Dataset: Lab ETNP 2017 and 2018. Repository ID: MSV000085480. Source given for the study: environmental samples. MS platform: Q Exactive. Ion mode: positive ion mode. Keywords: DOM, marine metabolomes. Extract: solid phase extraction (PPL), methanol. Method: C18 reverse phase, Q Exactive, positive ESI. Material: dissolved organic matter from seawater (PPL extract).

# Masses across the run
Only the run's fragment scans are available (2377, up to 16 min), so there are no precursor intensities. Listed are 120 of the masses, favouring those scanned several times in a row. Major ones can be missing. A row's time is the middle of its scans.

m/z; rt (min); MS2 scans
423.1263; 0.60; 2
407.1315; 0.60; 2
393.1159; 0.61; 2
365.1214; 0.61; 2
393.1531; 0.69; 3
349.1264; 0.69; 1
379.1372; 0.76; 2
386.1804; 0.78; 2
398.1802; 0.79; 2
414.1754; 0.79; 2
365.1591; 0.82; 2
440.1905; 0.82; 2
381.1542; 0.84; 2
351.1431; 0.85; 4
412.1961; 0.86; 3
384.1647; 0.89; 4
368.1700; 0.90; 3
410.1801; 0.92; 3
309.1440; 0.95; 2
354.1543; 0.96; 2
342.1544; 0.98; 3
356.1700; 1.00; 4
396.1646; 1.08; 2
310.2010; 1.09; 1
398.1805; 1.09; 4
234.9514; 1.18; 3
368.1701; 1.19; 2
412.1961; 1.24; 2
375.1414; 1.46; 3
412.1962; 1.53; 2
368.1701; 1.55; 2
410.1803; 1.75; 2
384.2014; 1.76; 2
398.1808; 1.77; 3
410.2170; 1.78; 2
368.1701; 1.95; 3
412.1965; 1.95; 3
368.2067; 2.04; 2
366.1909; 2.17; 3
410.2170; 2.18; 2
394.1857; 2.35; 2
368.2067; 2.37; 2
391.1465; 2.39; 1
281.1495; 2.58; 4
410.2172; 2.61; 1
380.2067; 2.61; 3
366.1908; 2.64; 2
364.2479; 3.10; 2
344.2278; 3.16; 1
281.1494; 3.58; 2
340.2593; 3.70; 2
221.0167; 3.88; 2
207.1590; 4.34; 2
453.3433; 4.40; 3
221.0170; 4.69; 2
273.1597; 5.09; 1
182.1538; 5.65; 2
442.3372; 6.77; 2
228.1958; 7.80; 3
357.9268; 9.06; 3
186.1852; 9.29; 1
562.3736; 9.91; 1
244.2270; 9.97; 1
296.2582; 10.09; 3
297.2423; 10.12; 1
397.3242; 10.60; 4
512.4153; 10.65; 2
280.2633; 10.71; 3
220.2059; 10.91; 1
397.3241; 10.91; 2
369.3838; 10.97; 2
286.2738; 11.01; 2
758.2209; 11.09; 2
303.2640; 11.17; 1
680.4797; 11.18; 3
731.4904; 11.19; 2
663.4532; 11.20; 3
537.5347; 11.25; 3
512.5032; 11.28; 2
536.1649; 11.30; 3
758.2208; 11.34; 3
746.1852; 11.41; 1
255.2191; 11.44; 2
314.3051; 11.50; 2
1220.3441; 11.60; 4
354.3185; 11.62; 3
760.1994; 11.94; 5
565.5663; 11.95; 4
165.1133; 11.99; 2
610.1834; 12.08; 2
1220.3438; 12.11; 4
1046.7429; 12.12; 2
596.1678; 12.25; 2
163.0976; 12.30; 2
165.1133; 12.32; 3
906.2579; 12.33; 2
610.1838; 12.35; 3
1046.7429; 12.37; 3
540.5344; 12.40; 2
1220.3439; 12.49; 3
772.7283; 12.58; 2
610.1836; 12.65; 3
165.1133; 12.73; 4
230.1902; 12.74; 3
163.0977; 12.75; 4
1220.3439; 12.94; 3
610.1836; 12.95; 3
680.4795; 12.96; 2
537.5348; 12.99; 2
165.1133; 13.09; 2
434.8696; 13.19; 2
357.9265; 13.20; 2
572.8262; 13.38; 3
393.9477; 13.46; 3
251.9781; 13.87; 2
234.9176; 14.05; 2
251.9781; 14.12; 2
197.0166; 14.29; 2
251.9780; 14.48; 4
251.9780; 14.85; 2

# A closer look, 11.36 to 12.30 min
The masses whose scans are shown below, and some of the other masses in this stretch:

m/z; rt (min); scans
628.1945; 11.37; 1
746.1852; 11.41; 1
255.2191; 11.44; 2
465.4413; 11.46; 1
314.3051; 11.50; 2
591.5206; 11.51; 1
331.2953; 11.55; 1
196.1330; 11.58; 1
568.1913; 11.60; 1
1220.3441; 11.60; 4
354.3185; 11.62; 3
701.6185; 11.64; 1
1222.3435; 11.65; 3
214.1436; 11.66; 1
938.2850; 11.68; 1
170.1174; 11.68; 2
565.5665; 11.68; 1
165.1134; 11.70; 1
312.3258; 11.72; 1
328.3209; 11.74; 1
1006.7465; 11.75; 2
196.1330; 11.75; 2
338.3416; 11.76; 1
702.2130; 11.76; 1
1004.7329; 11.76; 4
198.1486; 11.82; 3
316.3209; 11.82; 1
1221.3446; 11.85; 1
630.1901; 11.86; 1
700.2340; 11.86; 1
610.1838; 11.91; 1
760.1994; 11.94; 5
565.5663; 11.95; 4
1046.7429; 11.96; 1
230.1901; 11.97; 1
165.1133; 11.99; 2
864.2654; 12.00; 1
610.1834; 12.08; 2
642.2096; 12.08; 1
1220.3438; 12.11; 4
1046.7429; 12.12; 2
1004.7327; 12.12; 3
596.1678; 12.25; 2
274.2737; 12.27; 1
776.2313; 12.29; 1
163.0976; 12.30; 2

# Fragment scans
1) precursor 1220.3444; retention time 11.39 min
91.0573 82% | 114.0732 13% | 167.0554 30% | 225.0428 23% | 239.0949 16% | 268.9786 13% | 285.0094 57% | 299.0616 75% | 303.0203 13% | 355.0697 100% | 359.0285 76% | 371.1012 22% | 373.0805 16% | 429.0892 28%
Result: Reads as siloxane background ion. Confidence 0.95.

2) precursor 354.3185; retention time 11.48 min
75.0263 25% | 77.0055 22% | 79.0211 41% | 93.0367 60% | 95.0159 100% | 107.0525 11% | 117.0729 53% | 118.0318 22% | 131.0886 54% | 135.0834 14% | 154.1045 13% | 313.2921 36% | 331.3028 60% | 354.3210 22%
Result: No confident match or formula.

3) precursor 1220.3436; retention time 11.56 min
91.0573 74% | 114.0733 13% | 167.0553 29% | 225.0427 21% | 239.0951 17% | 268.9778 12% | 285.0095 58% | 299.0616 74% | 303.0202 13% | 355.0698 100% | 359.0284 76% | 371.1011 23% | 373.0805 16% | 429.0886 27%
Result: Reads as siloxane background ion. Confidence 0.95.

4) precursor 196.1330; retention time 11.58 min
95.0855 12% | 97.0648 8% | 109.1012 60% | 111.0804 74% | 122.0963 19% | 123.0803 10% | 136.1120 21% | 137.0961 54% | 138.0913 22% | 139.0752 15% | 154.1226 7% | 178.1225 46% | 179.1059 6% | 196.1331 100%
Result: The ion is C11H18NO2+. Confidence 0.98.
Fragment ions: 196.1331: precursor; 179.1059: C11H15O2+ loss of NH3; 178.1225: C11H16NO+ loss of H2O; 154.1226: C9H16NO+ loss of C2H2O; 139.0752: C8H11O2+ loss of C3H7N; 138.0913: C8H12NO+ loss of C3H6O; 137.0961: C9H13O+ loss of C2H5NO; 136.1120: C9H14N+ loss of C2H4O2; 123.0803: C8H11O+ loss of C3H7NO; 122.0963: C8H12N+ loss of C3H6O2; 111.0804: C7H11O+ loss of C4H7NO; 109.1012: C8H13+ loss of C3H5NO2; 97.0648: C6H9O+ loss of C5H9NO; 95.0855: C7H11+

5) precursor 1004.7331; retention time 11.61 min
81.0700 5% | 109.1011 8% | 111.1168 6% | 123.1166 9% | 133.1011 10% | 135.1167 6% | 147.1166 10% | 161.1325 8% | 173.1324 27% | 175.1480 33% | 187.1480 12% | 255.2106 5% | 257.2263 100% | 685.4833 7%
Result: By mass alone: 173.1324 C13H17+, 161.1325 C12H17+, 147.1166 C11H15+, 135.1167 C10H15+, 133.1011 C10H13+, 123.1166 C9H15+, 111.1168 C8H15+, 109.1011 C8H13+.

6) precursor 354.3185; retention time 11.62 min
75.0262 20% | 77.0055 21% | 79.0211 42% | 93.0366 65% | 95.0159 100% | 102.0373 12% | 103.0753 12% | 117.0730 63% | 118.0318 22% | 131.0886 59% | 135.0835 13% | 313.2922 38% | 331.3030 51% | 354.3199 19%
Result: By mass alone: 103.0753 C5H11O2+.

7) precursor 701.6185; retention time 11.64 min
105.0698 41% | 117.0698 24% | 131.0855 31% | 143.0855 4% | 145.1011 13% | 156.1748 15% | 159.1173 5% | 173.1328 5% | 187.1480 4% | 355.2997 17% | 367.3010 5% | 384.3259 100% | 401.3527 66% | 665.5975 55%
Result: Tentative composition C44H81N2O4+. Confidence 0.67. Likely class: Fatty Acyls.
Fragment ions: 665.5975: C44H77N2O2+ loss of 2 H2O; 401.3527: C26H45N2O+; 384.3259: C26H42NO+; 355.2997: C25H39O+; 187.1480: C14H19+; 173.1328: C13H17+; 159.1173: C12H15+; 156.1748: C10H22N+; 145.1011: C11H13+; 143.0855: C11H11+; 131.0855: C10H11+; 117.0698: C9H9+; 105.0698: C8H9+
Possible structures for C44H80N2O4 [M+H]+ (probability): CCCCCCC(O)CCCCCCCCCCC(=O)NCc1cccc(CNC(=O)CCCCCCCCCCC(O)CCCCCC)c1 (32%); other (68%)

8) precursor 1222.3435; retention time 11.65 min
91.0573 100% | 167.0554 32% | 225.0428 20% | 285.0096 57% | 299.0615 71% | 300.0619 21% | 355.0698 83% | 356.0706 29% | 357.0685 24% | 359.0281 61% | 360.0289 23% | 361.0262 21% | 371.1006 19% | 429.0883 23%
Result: Reads as siloxane background ion. Confidence 0.95.

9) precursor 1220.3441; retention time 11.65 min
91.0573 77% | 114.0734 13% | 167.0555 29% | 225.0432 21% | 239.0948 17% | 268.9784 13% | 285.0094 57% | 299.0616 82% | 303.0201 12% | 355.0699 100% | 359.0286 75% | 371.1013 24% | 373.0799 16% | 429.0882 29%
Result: Reads as siloxane background ion. Confidence 0.95.

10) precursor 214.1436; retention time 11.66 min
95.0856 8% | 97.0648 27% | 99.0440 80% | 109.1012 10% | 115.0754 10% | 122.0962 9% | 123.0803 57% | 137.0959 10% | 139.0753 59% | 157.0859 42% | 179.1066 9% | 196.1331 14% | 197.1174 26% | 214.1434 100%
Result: The ion is C11H20NO3+. Confidence 0.99.
Fragment ions: 214.1434: precursor; 197.1174: C11H17O3+ loss of NH3; 196.1331: C11H18NO2+ loss of H2O; 179.1066: C11H15O2+ loss of H2O + NH3; 157.0859: C8H13O3+ loss of C3H7N; 139.0753: C8H11O2+ loss of C3H9NO; 137.0959: C9H13O+ loss of C2H7NO2; 123.0803: C8H11O+ loss of C3H9NO2; 122.0962: C8H12N+ loss of C3H8O3; 115.0754: C6H11O2+ loss of C5H9NO; 109.1012: C8H13+; 99.0440: C5H7O2+; 97.0648: C6H9O+; 95.0856: C7H11+

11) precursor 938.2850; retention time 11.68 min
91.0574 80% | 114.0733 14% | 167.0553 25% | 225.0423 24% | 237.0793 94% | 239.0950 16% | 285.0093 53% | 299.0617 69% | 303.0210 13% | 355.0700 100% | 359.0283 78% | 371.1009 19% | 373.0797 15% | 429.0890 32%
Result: Reads as siloxane background ion. Confidence 0.95.

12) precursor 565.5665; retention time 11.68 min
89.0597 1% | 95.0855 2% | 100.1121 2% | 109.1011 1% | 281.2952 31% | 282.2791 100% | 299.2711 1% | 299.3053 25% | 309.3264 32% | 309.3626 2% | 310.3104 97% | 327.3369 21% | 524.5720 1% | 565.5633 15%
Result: Likely N-[2-(hexadecanoylamino)ethyl]octadecanamide, CCCCCCCCCCCCCCCCCC(=O)NCCNC(=O)CCCCCCCCCCCCCCC or a close isomer (C36H72N2O2, [M+H]+). Confidence 0.73. Likely class: Fatty Acyls.
Fragment ions: 565.5633: precursor; 327.3369: C20H43N2O+; 310.3104: C20H40NO+; 309.3264: C20H41N2+; 299.3053: C18H39N2O+; 282.2791: C18H36NO+; 281.2952: C18H37N2+

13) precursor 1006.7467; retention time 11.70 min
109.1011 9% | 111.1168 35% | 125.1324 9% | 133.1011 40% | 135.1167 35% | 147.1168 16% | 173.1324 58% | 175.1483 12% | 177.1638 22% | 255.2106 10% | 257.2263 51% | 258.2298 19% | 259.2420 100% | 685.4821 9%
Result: By mass alone: 173.1324 C13H17+, 147.1168 C11H15+, 135.1167 C10H15+, 133.1011 C10H13+, 125.1324 C9H17+, 111.1168 C8H15+, 109.1011 C8H13+.

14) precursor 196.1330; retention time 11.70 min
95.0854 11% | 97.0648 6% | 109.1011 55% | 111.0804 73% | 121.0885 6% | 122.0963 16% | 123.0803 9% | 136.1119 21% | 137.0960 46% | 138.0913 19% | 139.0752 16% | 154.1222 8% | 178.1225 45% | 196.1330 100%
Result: The ion is C11H18NO2+. Confidence 0.98.
Fragment ions: 196.1330: precursor; 178.1225: C11H16NO+ loss of H2O; 154.1222: C9H16NO+ loss of C2H2O; 139.0752: C8H11O2+ loss of C3H7N; 138.0913: C8H12NO+ loss of C3H6O; 137.0960: C9H13O+ loss of C2H5NO; 136.1119: C9H14N+ loss of C2H4O2; 123.0803: C8H11O+ loss of C3H7NO; 122.0963: C8H12N+ loss of C3H6O2; 111.0804: C7H11O+ loss of C4H7NO; 109.1011: C8H13+ loss of C3H5NO2; 97.0648: C6H9O+ loss of C5H9NO; 95.0854: C7H11+

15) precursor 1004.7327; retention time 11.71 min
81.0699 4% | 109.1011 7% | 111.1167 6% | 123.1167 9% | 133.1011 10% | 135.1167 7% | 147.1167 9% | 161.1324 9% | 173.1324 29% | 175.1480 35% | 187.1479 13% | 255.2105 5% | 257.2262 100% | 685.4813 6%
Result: By mass alone: 173.1324 C13H17+, 161.1324 C12H17+, 147.1167 C11H15+, 135.1167 C10H15+, 133.1011 C10H13+, 123.1167 C9H15+, 111.1167 C8H15+, 109.1011 C8H13+.

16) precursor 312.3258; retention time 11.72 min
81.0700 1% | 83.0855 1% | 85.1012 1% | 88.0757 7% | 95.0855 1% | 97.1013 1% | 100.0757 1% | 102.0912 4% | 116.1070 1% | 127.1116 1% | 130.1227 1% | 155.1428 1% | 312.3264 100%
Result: C20H42NO+; most likely C20H41NO as [M+H]+. No structure assigned. Confidence 0.95.
Fragment ions: 312.3264: precursor; 155.1428: C10H19O+; 130.1227: C7H16NO+; 127.1116: C8H15O+; 116.1070: C6H14NO+; 102.0912: C5H12NO+; 100.0757: C5H10NO+; 97.1013: C7H13+; 95.0855: C7H11+; 88.0757: C4H10NO+; 85.1012: C6H13+; 83.0855: C6H11+; 81.0700: C6H9+
Possible structures for C20H41NO [M+H]+ (probability): Icosanamide, CCCCCCCCCCCCCCCCCCCC(N)=O (14%); N-octadecylacetamide, CCCCCCCCCCCCCCCCCCNC(C)=O (4%); other (82%)

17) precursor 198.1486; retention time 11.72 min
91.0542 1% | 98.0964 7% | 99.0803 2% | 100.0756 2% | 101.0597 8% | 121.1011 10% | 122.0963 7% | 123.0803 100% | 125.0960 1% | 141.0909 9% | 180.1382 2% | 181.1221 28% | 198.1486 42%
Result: The ion is C11H20NO2+. Confidence 1.00.
Fragment ions: 198.1486: precursor; 181.1221: C11H17O2+ loss of NH3; 141.0909: C8H13O2+ loss of C3H7N; 123.0803: C8H11O+ loss of C3H9NO; 122.0963: C8H12N+ loss of C3H8O2; 121.1011: C9H13+ loss of C2H7NO2; 101.0597: C5H9O2+ loss of C6H11N; 98.0964: C6H12N+

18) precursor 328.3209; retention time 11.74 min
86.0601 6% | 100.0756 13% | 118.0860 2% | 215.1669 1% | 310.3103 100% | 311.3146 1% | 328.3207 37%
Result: C20H42NO2+; most likely C20H41NO2 as [M+H]+. No structure assigned. Confidence 0.87.
Fragment ions: 328.3207: precursor; 310.3103: C20H40NO+ loss of H2O; 100.0756: C5H10NO+; 86.0601: C4H8NO+

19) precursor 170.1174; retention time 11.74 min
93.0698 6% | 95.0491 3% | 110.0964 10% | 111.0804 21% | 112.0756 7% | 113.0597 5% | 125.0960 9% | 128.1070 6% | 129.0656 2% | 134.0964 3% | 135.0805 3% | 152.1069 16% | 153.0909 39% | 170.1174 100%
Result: C9H16NO2+; most likely C9H15NO2 as [M+H]+. No structure assigned. Confidence 0.86.
Fragment ions: 170.1174: precursor; 153.0909: C9H13O2+ loss of NH3; 152.1069: C9H14NO+ loss of H2O; 135.0805: C9H11O+ loss of H2O + NH3; 134.0964: C9H12N+ loss of 2 H2O; 128.1070: C7H14NO+ loss of C2H2O; 125.0960: C8H13O+ loss of CH3NO; 113.0597: C6H9O2+ loss of C3H7N; 112.0756: C6H10NO+ loss of C3H6O; 111.0804: C7H11O+ loss of C2H5NO; 110.0964: C7H12N+ loss of C2H4O2; 95.0491: C6H7O+ loss of C3H9NO; 93.0698: C7H9+ loss of C2H7NO2

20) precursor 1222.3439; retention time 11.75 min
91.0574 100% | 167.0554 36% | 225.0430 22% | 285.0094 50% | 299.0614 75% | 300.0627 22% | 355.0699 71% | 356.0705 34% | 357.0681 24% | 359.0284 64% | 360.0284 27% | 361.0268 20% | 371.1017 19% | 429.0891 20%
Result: Reads as siloxane background ion. Confidence 0.95.

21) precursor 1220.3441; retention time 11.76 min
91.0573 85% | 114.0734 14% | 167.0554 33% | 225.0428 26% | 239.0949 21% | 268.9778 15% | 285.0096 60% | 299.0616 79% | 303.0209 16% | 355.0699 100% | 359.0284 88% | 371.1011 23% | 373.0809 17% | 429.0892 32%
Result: Reads as siloxane background ion. Confidence 0.95.

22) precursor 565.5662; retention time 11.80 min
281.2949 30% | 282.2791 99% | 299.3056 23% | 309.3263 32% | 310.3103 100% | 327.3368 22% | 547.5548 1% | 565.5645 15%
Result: Likely N-[2-(hexadecanoylamino)ethyl]octadecanamide, CCCCCCCCCCCCCCCCCC(=O)NCCNC(=O)CCCCCCCCCCCCCCC or a close isomer (C36H72N2O2, [M+H]+). Confidence 0.73. Likely class: Fatty Acyls.
Fragment ions: 565.5645: precursor; 327.3368: C20H43N2O+; 310.3103: C20H40NO+; 309.3263: C20H41N2+; 299.3056: C18H39N2O+; 282.2791: C18H36NO+; 281.2949: C18H37N2+

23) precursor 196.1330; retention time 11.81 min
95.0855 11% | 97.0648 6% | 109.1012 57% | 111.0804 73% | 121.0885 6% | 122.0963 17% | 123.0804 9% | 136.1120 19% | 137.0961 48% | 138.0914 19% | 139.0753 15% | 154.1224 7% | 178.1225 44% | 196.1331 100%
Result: The ion is C11H18NO2+. Confidence 0.98.
Fragment ions: 196.1331: precursor; 178.1225: C11H16NO+ loss of H2O; 154.1224: C9H16NO+ loss of C2H2O; 139.0753: C8H11O2+ loss of C3H7N; 138.0914: C8H12NO+ loss of C3H6O; 137.0961: C9H13O+ loss of C2H5NO; 136.1120: C9H14N+ loss of C2H4O2; 123.0804: C8H11O+ loss of C3H7NO; 122.0963: C8H12N+ loss of C3H6O2; 111.0804: C7H11O+ loss of C4H7NO; 109.1012: C8H13+ loss of C3H5NO2; 97.0648: C6H9O+ loss of C5H9NO; 95.0855: C7H11+

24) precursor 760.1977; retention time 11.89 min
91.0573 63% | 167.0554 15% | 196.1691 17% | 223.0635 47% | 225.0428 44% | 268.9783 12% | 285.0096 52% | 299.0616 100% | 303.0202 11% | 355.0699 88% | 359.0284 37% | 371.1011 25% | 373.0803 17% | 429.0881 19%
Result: Reads as siloxane background ion. Confidence 0.95.

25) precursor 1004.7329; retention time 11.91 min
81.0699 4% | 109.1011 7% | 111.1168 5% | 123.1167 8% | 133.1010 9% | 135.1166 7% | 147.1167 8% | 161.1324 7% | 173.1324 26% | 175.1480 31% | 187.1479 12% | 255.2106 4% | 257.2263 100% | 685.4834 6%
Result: By mass alone: 173.1324 C13H17+, 161.1324 C12H17+, 147.1167 C11H15+, 135.1166 C10H15+, 133.1010 C10H13+, 123.1167 C9H15+, 111.1168 C8H15+, 109.1011 C8H13+.

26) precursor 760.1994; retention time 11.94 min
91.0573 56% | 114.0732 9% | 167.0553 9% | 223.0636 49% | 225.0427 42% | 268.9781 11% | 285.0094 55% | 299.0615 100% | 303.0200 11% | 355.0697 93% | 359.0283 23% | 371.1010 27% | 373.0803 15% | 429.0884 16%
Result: Reads as siloxane background ion. Confidence 0.95.

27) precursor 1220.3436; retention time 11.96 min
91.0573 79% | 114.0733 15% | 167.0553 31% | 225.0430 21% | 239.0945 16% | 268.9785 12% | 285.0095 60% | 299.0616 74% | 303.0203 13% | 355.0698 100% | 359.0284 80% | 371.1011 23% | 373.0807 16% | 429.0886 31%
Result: Reads as siloxane background ion. Confidence 0.95.

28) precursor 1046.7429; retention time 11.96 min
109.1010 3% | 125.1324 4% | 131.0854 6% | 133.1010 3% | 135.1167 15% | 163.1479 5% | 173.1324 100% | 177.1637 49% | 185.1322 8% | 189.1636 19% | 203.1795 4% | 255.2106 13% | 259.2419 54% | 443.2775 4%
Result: By mass alone: 173.1324 C13H17+, 135.1167 C10H15+, 131.0854 C10H11+.

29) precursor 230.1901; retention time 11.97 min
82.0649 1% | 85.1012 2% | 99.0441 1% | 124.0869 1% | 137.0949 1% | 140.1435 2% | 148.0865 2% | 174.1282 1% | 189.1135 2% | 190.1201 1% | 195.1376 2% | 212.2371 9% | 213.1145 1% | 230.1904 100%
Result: Neutral losses: C4H8 to 174.1282. By mass alone: 85.1012 C6H13+, 82.0649 C5H8N+.

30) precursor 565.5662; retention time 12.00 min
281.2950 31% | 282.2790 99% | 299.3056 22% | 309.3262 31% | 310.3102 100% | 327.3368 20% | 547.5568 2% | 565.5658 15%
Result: Likely N-[2-(hexadecanoylamino)ethyl]octadecanamide, CCCCCCCCCCCCCCCCCC(=O)NCCNC(=O)CCCCCCCCCCCCCCC or a close isomer (C36H72N2O2, [M+H]+). Confidence 0.73. Likely class: Fatty Acyls.
Fragment ions: 565.5658: precursor; 327.3368: C20H43N2O+; 310.3102: C20H40NO+; 309.3262: C20H41N2+; 299.3056: C18H39N2O+; 282.2790: C18H36NO+; 281.2950: C18H37N2+

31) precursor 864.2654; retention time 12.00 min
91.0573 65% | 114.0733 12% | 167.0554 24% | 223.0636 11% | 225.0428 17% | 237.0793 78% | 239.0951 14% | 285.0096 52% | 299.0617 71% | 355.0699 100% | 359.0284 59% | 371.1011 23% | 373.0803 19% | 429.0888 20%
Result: Reads as siloxane background ion. Confidence 0.95.

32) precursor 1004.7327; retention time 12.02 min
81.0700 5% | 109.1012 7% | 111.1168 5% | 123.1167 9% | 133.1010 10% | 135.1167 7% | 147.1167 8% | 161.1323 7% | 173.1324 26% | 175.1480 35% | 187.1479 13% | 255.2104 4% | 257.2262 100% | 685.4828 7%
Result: By mass alone: 173.1324 C13H17+, 161.1323 C12H17+, 147.1167 C11H15+, 135.1167 C10H15+, 133.1010 C10H13+, 123.1167 C9H15+, 111.1168 C8H15+, 109.1012 C8H13+.

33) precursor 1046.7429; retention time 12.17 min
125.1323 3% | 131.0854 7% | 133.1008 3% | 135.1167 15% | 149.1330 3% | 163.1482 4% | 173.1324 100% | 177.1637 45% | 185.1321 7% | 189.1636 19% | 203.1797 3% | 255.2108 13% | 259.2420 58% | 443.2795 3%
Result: By mass alone: 173.1324 C13H17+, 135.1167 C10H15+, 131.0854 C10H11+.

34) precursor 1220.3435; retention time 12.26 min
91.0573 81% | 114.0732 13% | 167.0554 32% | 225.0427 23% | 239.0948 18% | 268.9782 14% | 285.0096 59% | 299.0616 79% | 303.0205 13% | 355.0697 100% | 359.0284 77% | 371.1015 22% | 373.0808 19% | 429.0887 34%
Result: Reads as siloxane background ion. Confidence 0.95.

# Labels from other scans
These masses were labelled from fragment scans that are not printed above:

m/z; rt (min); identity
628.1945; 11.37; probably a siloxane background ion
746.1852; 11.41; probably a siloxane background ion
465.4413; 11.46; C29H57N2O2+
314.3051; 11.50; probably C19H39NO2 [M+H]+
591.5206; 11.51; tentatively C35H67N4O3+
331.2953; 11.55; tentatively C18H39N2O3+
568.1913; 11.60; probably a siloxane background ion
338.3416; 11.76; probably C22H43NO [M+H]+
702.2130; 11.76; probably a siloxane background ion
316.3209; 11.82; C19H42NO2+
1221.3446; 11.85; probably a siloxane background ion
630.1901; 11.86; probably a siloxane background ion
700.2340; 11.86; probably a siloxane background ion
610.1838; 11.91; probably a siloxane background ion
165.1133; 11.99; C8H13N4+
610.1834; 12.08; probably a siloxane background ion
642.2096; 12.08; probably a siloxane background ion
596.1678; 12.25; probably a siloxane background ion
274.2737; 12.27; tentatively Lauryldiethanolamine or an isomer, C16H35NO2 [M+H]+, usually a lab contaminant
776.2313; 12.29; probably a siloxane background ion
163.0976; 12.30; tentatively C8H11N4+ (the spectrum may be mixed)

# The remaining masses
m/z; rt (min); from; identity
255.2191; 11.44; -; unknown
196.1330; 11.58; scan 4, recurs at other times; C11H18NO2+ (perhaps background, or a peak's tail)
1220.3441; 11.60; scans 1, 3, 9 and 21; probably a siloxane background ion
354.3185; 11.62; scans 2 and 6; unknown
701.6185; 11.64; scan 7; tentatively C44H81N2O4+
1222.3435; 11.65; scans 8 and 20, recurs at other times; probably a siloxane background ion (perhaps background, or a peak's tail)
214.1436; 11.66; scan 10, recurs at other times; C11H20NO3+ (perhaps background, or a peak's tail)
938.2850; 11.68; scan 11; probably a siloxane background ion
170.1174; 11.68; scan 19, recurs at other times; probably C9H15NO2 [M+H]+ (perhaps background, or a peak's tail)
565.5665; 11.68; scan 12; likely N-[2-(hexadecanoylamino)ethyl]octadecanamide or an isomer, C36H72N2O2 [M+H]+, usually a lab contaminant
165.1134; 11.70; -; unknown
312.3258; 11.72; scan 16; probably C20H41NO [M+H]+
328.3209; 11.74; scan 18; probably C20H41NO2 [M+H]+
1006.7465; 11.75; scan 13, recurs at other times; unknown (perhaps background, or a peak's tail)
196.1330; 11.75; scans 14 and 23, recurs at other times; C11H18NO2+ (perhaps background, or a peak's tail)
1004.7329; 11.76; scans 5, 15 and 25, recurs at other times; unknown (perhaps background, or a peak's tail)
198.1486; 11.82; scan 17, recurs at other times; C11H20NO2+ (perhaps background, or a peak's tail)
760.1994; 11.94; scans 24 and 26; probably a siloxane background ion
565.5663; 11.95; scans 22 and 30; likely N-[2-(hexadecanoylamino)ethyl]octadecanamide or an isomer, C36H72N2O2 [M+H]+, usually a lab contaminant
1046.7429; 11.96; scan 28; unknown
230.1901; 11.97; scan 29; unknown
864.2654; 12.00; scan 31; probably a siloxane background ion
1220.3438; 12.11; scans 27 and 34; probably a siloxane background ion
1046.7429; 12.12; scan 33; unknown
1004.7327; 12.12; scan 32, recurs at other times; unknown (perhaps background, or a peak's tail)